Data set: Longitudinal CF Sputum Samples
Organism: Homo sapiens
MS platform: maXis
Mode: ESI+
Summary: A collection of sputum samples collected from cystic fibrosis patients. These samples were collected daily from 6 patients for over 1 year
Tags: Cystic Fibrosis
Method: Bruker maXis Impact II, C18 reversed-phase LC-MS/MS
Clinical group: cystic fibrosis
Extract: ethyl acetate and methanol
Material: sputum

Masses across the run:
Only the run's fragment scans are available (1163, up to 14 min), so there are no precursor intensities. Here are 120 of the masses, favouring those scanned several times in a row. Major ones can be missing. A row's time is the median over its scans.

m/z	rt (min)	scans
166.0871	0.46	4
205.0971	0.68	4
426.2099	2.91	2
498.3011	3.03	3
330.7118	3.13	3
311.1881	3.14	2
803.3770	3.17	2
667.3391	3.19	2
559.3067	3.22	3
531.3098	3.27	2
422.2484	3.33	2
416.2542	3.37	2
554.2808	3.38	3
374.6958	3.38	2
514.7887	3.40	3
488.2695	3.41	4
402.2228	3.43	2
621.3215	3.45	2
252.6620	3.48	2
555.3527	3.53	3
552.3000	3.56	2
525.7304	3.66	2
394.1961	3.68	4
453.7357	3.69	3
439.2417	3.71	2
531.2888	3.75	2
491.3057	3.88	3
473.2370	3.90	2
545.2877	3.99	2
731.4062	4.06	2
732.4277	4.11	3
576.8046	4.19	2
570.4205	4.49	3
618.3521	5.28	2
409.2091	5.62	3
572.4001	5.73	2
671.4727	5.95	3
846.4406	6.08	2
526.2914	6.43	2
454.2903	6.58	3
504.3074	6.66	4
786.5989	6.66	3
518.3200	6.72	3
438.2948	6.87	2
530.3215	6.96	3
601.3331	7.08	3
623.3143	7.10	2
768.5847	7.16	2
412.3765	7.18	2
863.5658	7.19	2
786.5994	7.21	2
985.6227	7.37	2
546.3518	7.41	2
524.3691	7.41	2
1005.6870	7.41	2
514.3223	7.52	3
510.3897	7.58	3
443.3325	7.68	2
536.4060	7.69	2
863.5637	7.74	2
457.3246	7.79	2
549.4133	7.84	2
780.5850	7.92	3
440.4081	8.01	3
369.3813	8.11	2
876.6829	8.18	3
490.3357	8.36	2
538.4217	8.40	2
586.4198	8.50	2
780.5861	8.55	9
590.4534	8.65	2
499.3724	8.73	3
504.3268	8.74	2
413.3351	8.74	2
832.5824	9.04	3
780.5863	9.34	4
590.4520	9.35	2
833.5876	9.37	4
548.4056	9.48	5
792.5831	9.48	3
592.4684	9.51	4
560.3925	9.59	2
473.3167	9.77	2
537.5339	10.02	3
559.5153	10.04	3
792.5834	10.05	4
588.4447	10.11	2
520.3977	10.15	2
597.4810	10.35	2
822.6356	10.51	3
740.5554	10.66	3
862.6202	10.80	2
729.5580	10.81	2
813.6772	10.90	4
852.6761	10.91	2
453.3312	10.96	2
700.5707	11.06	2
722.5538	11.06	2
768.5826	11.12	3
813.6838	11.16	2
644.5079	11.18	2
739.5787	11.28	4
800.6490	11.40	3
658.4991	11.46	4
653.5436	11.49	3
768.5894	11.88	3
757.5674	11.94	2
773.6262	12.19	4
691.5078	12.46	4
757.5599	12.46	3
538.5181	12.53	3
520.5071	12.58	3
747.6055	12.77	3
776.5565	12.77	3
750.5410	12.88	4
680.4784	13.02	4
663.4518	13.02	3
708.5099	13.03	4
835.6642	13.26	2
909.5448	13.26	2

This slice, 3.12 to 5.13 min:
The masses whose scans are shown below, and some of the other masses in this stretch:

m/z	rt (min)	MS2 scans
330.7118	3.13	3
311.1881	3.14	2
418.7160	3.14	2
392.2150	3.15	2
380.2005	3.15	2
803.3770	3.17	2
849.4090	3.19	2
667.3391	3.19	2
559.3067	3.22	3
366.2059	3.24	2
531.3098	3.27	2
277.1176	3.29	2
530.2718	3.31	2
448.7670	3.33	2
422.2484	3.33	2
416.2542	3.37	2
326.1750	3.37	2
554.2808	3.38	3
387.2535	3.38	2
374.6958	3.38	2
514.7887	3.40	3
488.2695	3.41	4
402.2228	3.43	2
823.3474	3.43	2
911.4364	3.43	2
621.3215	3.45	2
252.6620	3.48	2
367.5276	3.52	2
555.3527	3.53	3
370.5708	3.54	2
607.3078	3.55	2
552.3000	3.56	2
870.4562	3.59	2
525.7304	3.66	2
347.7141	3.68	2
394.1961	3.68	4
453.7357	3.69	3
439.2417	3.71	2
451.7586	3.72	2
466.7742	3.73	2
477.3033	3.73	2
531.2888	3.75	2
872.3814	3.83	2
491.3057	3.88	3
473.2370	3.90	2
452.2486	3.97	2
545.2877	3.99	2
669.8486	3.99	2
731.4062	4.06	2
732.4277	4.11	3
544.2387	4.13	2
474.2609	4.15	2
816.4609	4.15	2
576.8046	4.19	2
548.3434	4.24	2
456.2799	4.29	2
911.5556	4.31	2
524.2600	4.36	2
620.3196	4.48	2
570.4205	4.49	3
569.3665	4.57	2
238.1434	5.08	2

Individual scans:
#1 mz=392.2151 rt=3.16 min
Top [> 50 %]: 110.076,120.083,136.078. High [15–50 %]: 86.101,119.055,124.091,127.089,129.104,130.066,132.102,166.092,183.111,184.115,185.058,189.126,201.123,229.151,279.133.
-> Ion formula probably C20H30N3O5+. A better scan would help confirm this. Some main peaks are unassigned, so the spectrum may be mixed.

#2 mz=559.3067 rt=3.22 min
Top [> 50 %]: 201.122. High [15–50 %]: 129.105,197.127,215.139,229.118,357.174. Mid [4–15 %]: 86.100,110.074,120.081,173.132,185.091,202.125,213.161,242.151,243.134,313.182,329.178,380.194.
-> Ion formula probably C24H43N6O9+. A better scan would help confirm this. Estimated probability 0.73.
Peak formulas, by exact mass: m/z 120.081 C8H10N+ | m/z 173.132 C13H17+ | m/z 185.091 C8H13N2O3+ | m/z 201.122 C9H17N2O3+ | m/z 213.161 C11H21N2O2+ | m/z 215.139 C10H19N2O3+ | m/z 313.182 C9H25N6O6+

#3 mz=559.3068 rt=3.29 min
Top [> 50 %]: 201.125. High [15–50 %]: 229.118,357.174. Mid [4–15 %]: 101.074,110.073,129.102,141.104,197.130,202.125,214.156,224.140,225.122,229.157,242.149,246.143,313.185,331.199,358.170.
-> C24H43N6O9+; most likely C24H42N6O9 as [M+H]+. No structure assigned. Estimated probability 0.70.
Peak formulas, by exact mass: m/z 129.102 C6H13N2O+ | m/z 225.122 C11H17N2O3+ | m/z 229.157 C16H21O+ | m/z 242.149 C11H20N3O3+ | m/z 246.143 C10H20N3O4+ | m/z 358.170 C14H24N5O6+

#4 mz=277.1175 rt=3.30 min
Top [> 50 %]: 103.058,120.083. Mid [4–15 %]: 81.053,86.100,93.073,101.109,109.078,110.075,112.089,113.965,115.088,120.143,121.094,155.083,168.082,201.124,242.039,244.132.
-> C14H17N2O4+; most likely C14H16N2O4 as [M+H]+. No structure assigned. Some main peaks are unassigned, so the spectrum may be mixed.

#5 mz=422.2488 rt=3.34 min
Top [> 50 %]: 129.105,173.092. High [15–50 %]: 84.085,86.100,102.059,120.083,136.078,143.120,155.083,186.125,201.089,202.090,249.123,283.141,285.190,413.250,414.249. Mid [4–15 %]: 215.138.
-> Ion formula probably C18H36N3O8+. This spectrum alone may not be enough to confirm it. Some main peaks are unassigned, so the spectrum may be mixed.

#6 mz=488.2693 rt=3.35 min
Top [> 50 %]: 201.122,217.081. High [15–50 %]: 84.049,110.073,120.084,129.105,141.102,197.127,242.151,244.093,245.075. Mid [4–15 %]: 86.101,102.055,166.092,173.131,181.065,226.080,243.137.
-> C21H38N5O8+; most likely C21H37N5O8 as [M+H]+. No structure assigned. A better scan would help confirm this. Estimated probability 0.79.
Peak formulas, by exact mass: m/z 102.055 C4H8NO2+ | m/z 141.102 C7H13N2O+ | m/z 173.131 C13H17+ | m/z 181.065 C13H9O+ | m/z 197.127 C10H17N2O2+ | m/z 201.122 C9H17N2O3+ | m/z 217.081 C8H13N2O5+ | m/z 226.080 C9H12N3O4+ | m/z 243.137 C16H19O2+ | m/z 244.093 C9H14N3O5+ | m/z 245.075 C9H13N2O6+

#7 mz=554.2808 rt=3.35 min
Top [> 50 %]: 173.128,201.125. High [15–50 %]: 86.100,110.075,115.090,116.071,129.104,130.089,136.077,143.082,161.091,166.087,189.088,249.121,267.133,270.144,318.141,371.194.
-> Ion formula probably C25H40N5O9+. A better scan would help confirm this. Estimated probability 0.75.
Chance of each structure for C25H39N5O9 [M+H]+: CC(C)CC(NC(=O)C(NC(=O)C(Cc1ccc(O)cc1)NC(=O)C(N)CO)C(C)O)C(=O)NC(C)C(=O)O, p=0.05 | CC(C)C(NC(=O)C(NC(=O)C(N)CO)C(C)O)C(=O)NC(C(=O)NC(Cc1ccccc1)C(=O)O)C(C)O (in silico), p=0.04 | CC(C)CC(NC(=O)C(CO)NC(=O)C(N)Cc1ccccc1)C(=O)NC(CO)C(=O)NC(C(=O)O)C(C)O, p=0.03 | something else, p=0.88
Peak formulas, by exact mass: m/z 116.071 C5H10NO2+ | m/z 143.082 C6H11N2O2+ | m/z 161.091 C6H13N2O3+ | m/z 166.087 C9H12NO2+ | m/z 173.128 C8H17N2O2+ | m/z 267.133 C13H19N2O4+ | m/z 270.144 C12H20N3O4+ | m/z 318.141 C11H20N5O6+

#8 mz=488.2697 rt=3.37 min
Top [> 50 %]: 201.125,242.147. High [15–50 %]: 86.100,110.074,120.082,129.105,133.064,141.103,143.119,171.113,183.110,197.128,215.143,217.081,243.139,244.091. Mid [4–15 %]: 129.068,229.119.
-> C21H38N5O8+; most likely C21H37N5O8 as [M+H]+. No structure assigned. Estimated probability 0.81.
Peak formulas, by exact mass: m/z 133.064 C9H9O+ | m/z 171.113 C8H15N2O2+ | m/z 197.128 C10H17N2O2+ | m/z 215.143 C15H19O+ | m/z 217.081 C8H13N2O5+ | m/z 229.119 C10H17N2O4+ | m/z 242.147 C11H20N3O3+ | m/z 243.139 C16H19O2+ | m/z 244.091 C9H14N3O5+

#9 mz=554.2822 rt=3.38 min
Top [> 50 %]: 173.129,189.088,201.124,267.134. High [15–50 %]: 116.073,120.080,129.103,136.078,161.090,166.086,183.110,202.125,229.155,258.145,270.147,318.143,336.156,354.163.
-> C25H40N5O9+; most likely C25H39N5O9 as [M+H]+. No structure assigned. Estimated probability 0.77.
Peak formulas, by exact mass: m/z 120.080 C8H10N+ | m/z 166.086 C9H12NO2+ | m/z 173.129 C8H17N2O2+ | m/z 189.088 C7H13N2O4+ | m/z 201.124 C9H17N2O3+ | m/z 229.155 C11H21N2O3+ | m/z 267.134 C13H19N2O4+ | m/z 270.147 C17H20NO2+ | m/z 318.143 C16H20N3O4+ | m/z 336.156 C16H22N3O5+

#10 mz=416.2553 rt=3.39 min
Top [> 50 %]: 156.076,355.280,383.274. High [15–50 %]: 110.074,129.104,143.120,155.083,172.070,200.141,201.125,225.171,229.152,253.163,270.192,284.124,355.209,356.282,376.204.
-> Small ions: 172.070 C6H10N3O3+.

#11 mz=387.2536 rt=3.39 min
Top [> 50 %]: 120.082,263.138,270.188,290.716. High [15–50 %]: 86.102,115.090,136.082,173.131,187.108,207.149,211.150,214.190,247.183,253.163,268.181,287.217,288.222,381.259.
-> No annotation.

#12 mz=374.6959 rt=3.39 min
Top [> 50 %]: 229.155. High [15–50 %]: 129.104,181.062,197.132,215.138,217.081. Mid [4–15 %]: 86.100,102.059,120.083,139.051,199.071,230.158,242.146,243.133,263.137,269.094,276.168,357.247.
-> Unassigned.

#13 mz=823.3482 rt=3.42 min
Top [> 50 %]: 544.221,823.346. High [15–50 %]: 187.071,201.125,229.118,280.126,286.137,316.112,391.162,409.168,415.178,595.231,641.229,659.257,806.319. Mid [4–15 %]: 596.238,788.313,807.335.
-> Ion formula probably C35H51N8O15+. A better scan would help confirm this. Estimated probability 0.72.
Chance of each structure for C35H50N8O15 [M+H]+: CC(C)CC(NC(=O)C(N)CC(=O)O)C(=O)NCC(=O)NC(CCC(=O)O)C(=O)NC(CCC(=O)O)C(=O)NC(CC(N)=O)C(=O)NC(Cc1ccccc1)C(=O)O, p=0.12 | something else, p=0.88
Peak formulas, by exact mass: m/z 788.313 C35H46N7O14+ | m/z 806.319 C35H48N7O15+ | m/z 823.346 C35H51N8O15+ (precursor)

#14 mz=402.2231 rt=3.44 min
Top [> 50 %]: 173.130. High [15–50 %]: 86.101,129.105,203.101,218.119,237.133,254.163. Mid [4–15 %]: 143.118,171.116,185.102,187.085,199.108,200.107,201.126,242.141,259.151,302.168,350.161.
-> Ion formula probably C18H32N3O7+. A better scan would help confirm this.

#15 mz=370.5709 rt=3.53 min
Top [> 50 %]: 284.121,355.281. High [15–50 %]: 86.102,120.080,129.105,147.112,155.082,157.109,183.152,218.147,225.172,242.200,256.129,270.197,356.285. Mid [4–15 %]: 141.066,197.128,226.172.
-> Small ions: 120.080 C8H10N+. Commonly read as 120.080 (phenylalanine immonium), though other structures fit.

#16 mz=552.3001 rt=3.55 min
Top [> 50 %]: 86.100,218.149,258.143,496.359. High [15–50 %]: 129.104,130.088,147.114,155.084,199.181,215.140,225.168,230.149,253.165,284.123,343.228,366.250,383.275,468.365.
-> Ion formula probably C26H42N5O8+. Estimated probability 0.56.
Peak formulas, by exact mass: m/z 199.181 C11H23N2O+ | m/z 215.140 C10H19N2O3+ | m/z 218.149 C9H20N3O3+ | m/z 230.149 C10H20N3O3+ | m/z 258.143 C11H20N3O4+ | m/z 284.123 C12H18N3O5+

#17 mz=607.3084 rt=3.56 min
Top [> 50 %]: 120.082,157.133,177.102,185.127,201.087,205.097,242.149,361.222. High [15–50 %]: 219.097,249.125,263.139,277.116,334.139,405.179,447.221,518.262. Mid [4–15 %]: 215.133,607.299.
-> C28H43N6O9+; most likely C28H42N6O9 as [M+H]+. No structure assigned. Estimated probability 0.78.
Chance of each structure for C28H42N6O9 [M+H]+: CC(C)CC(NC(=O)C(C)N)C(=O)NCC(=O)NC(Cc1ccccc1)C(=O)NC(CCC(=O)O)C(=O)NC(C)C(=O)O (in silico), p=0.11 | something else, p=0.89
Peak formulas, by exact mass: m/z 157.133 C8H17N2O+ | m/z 177.102 C10H13N2O+ | m/z 185.127 C9H17N2O2+ | m/z 205.097 C11H13N2O2+ | m/z 242.149 C11H20N3O3+ | m/z 263.139 C14H19N2O3+ | m/z 334.139 C16H20N3O5+ | m/z 405.179 C19H25N4O6+ | m/z 518.262 C25H36N5O7+

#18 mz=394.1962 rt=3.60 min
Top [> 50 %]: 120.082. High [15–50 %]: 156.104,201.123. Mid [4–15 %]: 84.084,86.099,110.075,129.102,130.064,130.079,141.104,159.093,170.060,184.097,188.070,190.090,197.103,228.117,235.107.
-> C19H28N3O6+; most likely C19H27N3O6 as [M+H]+. No structure assigned.

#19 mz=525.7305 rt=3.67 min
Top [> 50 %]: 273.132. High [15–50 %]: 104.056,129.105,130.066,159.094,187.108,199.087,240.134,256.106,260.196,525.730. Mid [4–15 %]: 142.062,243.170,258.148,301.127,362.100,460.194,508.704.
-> Losses from the precursor: NH3 to 508.704.

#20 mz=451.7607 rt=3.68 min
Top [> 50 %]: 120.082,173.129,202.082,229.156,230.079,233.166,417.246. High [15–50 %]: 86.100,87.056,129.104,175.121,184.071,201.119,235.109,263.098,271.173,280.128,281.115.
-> Small ions: 87.056 C3H7N2O+.

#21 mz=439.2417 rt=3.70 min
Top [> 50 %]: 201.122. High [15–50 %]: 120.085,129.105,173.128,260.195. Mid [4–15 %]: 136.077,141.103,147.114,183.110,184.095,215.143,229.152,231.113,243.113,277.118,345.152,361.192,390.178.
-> Ion formula probably C22H35N2O7+. A better scan would help confirm this. Estimated probability 0.78.
Peak formulas, by exact mass: m/z 173.128 C8H17N2O2+ | m/z 201.122 C9H17N2O3+ | m/z 215.143 C15H19O+ | m/z 231.113 C13H15N2O2+ | m/z 277.118 C14H17N2O4+

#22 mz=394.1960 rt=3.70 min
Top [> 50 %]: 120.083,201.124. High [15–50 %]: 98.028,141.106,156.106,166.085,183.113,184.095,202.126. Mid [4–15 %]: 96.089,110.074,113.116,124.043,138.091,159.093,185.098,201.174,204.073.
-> Tentatively Glu-Val-Phe, CC(C)C(NC(=O)C(N)CCC(=O)O)C(=O)NC(Cc1ccccc1)C(=O)O or a related isomer (C19H27N3O6, [M+H]+).

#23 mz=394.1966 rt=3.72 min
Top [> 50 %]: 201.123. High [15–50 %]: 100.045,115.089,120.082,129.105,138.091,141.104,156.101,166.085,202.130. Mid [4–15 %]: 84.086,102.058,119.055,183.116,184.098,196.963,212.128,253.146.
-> C19H28N3O6+; most likely C19H27N3O6 as [M+H]+. No structure assigned. Estimated probability 0.83.
Chance of each structure for C19H27N3O6 [M+H]+: Glu-Val-Phe, CC(C)C(NC(=O)C(N)CCC(=O)O)C(=O)NC(Cc1ccccc1)C(=O)O, p=0.07 | Asp-Ile-Phe, CCC(C)C(NC(=O)C(N)CC(=O)O)C(=O)NC(Cc1ccccc1)C(=O)O, p=0.05 | Asp-Leu-Phe, CC(C)CC(NC(=O)C(N)CC(=O)O)C(=O)NC(Cc1ccccc1)C(=O)O, p=0.04 | something else, p=0.84
Peak formulas, by exact mass: m/z 138.091 C8H12NO+ | m/z 156.101 C8H14NO2+ | m/z 166.085 C9H12NO2+ | m/z 183.116 C14H15+ | m/z 201.123 C9H17N2O3+ | m/z 212.128 C11H18NO3+

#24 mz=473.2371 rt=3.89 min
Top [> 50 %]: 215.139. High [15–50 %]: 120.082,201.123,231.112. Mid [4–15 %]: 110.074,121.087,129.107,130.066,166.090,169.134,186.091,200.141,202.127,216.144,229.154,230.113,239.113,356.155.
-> C24H33N4O6+; most likely C24H32N4O6 as [M+H]+. No structure assigned. Estimated probability 0.88.
Chance of each structure: CC(C)C(NC(=O)C1CCCN1C(=O)C(Cc1ccccc1)NC(=O)C1CCC(=O)N1)C(=O)O as [M+H]+ (in silico), p=0.17 | CC(C)C(NC(=O)C1CCCN1C(=O)C(Cc1ccccc1)NC(=O)C(N)CCC(=O)O)C(=O)O as [M+H-H2O]+ (in silico), p=0.03 | something else, p=0.80
Peak formulas, by exact mass: m/z 169.134 C9H17N2O+ | m/z 186.091 C12H12NO+ | m/z 200.141 C14H18N+ | m/z 201.123 C9H17N2O3+ | m/z 215.139 C10H19N2O3+ | m/z 229.154 C11H21N2O3+ | m/z 230.113 C9H16N3O4+ | m/z 231.112 C13H15N2O2+ | m/z 239.113 C10H15N4O3+

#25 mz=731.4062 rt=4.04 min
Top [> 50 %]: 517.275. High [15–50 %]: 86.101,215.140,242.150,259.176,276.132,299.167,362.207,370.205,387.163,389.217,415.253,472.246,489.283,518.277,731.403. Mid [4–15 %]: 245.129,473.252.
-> C35H55N8O9+; most likely C35H54N8O9 as [M+H]+. No structure assigned. Estimated probability 0.77.
Peak formulas, by exact mass: m/z 215.140 C10H19N2O3+ | m/z 242.150 C11H20N3O3+ | m/z 245.129 C14H17N2O2+ | m/z 259.176 C11H23N4O3+ | m/z 731.403 C35H55N8O9+ (precursor)

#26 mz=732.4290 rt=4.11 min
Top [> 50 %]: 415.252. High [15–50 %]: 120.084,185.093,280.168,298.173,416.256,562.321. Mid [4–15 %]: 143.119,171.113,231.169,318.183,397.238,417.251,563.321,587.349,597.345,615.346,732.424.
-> C36H58N7O9+; most likely C36H57N7O9 as [M+H]+. No structure assigned. Estimated probability 0.89.
Peak formulas, by exact mass: m/z 171.113 C8H15N2O2+ | m/z 185.093 C8H13N2O3+ | m/z 231.169 C11H23N2O3+ | m/z 280.168 C19H22NO+ | m/z 318.183 C22H24NO+ | m/z 615.346 C31H47N6O7+ | m/z 732.424 C36H58N7O9+ (precursor)

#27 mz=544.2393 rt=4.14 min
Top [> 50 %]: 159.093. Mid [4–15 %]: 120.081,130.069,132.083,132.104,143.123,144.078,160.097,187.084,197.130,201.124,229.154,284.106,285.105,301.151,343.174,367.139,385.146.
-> C26H34N5O8+; most likely C26H33N5O8 as [M+H]+. No structure assigned.

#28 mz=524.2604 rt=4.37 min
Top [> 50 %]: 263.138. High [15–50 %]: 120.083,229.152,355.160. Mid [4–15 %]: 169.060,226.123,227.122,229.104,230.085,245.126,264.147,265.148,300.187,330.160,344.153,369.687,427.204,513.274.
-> Ion formula probably C30H38NO7+. A better scan would help confirm this.

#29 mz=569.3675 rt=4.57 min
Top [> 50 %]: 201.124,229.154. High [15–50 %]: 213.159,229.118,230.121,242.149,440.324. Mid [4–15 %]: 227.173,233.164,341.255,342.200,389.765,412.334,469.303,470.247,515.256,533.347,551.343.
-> Ion formula probably C27H49N6O7+. A better scan would help confirm this. Estimated probability 0.77.
Peak formulas, by exact mass: m/z 201.124 C9H17N2O3+ | m/z 213.159 C11H21N2O2+ | m/z 229.154 C11H21N2O3+ | m/z 233.164 C14H21N2O+ | m/z 242.149 C11H20N3O3+ | m/z 341.255 C17H33N4O3+ | m/z 412.334 C26H42N3O+ | m/z 440.324 C22H42N5O4+ | m/z 533.347 C27H45N6O5+

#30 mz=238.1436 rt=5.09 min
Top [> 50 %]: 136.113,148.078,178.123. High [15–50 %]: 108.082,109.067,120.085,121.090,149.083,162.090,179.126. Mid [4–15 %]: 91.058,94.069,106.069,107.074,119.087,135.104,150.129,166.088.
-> Ion formula probably C13H20NO3+. A better scan would help confirm this. Some main peaks are unassigned, so the spectrum may be mixed.

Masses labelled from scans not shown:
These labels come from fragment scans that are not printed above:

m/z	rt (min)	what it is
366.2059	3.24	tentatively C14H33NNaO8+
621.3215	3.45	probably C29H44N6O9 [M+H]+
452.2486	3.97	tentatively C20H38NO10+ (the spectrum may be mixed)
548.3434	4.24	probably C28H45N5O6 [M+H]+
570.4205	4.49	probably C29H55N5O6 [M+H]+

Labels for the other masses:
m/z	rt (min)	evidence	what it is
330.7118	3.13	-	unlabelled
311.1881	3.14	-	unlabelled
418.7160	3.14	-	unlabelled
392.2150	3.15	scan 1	tentatively C20H30N3O5+ (the spectrum may be mixed)
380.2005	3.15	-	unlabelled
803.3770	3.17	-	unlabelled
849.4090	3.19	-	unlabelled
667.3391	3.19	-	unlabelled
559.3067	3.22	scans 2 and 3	probably C24H42N6O9 [M+H]+
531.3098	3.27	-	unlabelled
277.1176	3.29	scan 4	probably C14H16N2O4 [M+H]+ (the spectrum may be mixed)
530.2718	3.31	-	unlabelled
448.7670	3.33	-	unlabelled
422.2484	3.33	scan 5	tentatively C18H36N3O8+ (the spectrum may be mixed)
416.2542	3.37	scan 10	unlabelled
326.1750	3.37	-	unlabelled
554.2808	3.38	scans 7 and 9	probably C25H39N5O9 [M+H]+
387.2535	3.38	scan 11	unlabelled
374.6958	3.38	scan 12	unlabelled
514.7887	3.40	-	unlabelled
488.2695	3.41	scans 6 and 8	probably C21H37N5O8 [M+H]+
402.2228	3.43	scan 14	tentatively C18H32N3O7+
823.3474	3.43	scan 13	tentatively C35H51N8O15+
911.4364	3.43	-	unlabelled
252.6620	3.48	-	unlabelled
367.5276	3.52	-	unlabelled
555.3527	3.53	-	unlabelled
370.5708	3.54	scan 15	unlabelled
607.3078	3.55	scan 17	probably C28H42N6O9 [M+H]+
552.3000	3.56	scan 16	tentatively C26H42N5O8+
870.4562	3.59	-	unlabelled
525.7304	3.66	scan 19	unlabelled
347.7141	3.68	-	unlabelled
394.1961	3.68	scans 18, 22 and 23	tentatively Glu-Val-Phe or an isomer, C19H27N3O6 [M+H]+
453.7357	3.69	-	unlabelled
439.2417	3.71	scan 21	tentatively C22H35N2O7+
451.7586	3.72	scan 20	unlabelled
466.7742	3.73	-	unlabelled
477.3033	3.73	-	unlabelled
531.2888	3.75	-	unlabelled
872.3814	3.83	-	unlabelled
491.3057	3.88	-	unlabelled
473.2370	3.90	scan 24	probably C24H32N4O6 [M+H]+
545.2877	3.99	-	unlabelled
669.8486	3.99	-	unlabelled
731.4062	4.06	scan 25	probably C35H54N8O9 [M+H]+
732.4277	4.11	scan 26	probably C36H57N7O9 [M+H]+
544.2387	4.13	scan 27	probably C26H33N5O8 [M+H]+
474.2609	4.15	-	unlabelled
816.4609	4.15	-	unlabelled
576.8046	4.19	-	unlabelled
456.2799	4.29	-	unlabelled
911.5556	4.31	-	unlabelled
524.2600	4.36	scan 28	tentatively C30H38NO7+
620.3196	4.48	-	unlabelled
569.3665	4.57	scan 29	tentatively C27H49N6O7+
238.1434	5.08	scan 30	tentatively C13H20NO3+ (the spectrum may be mixed)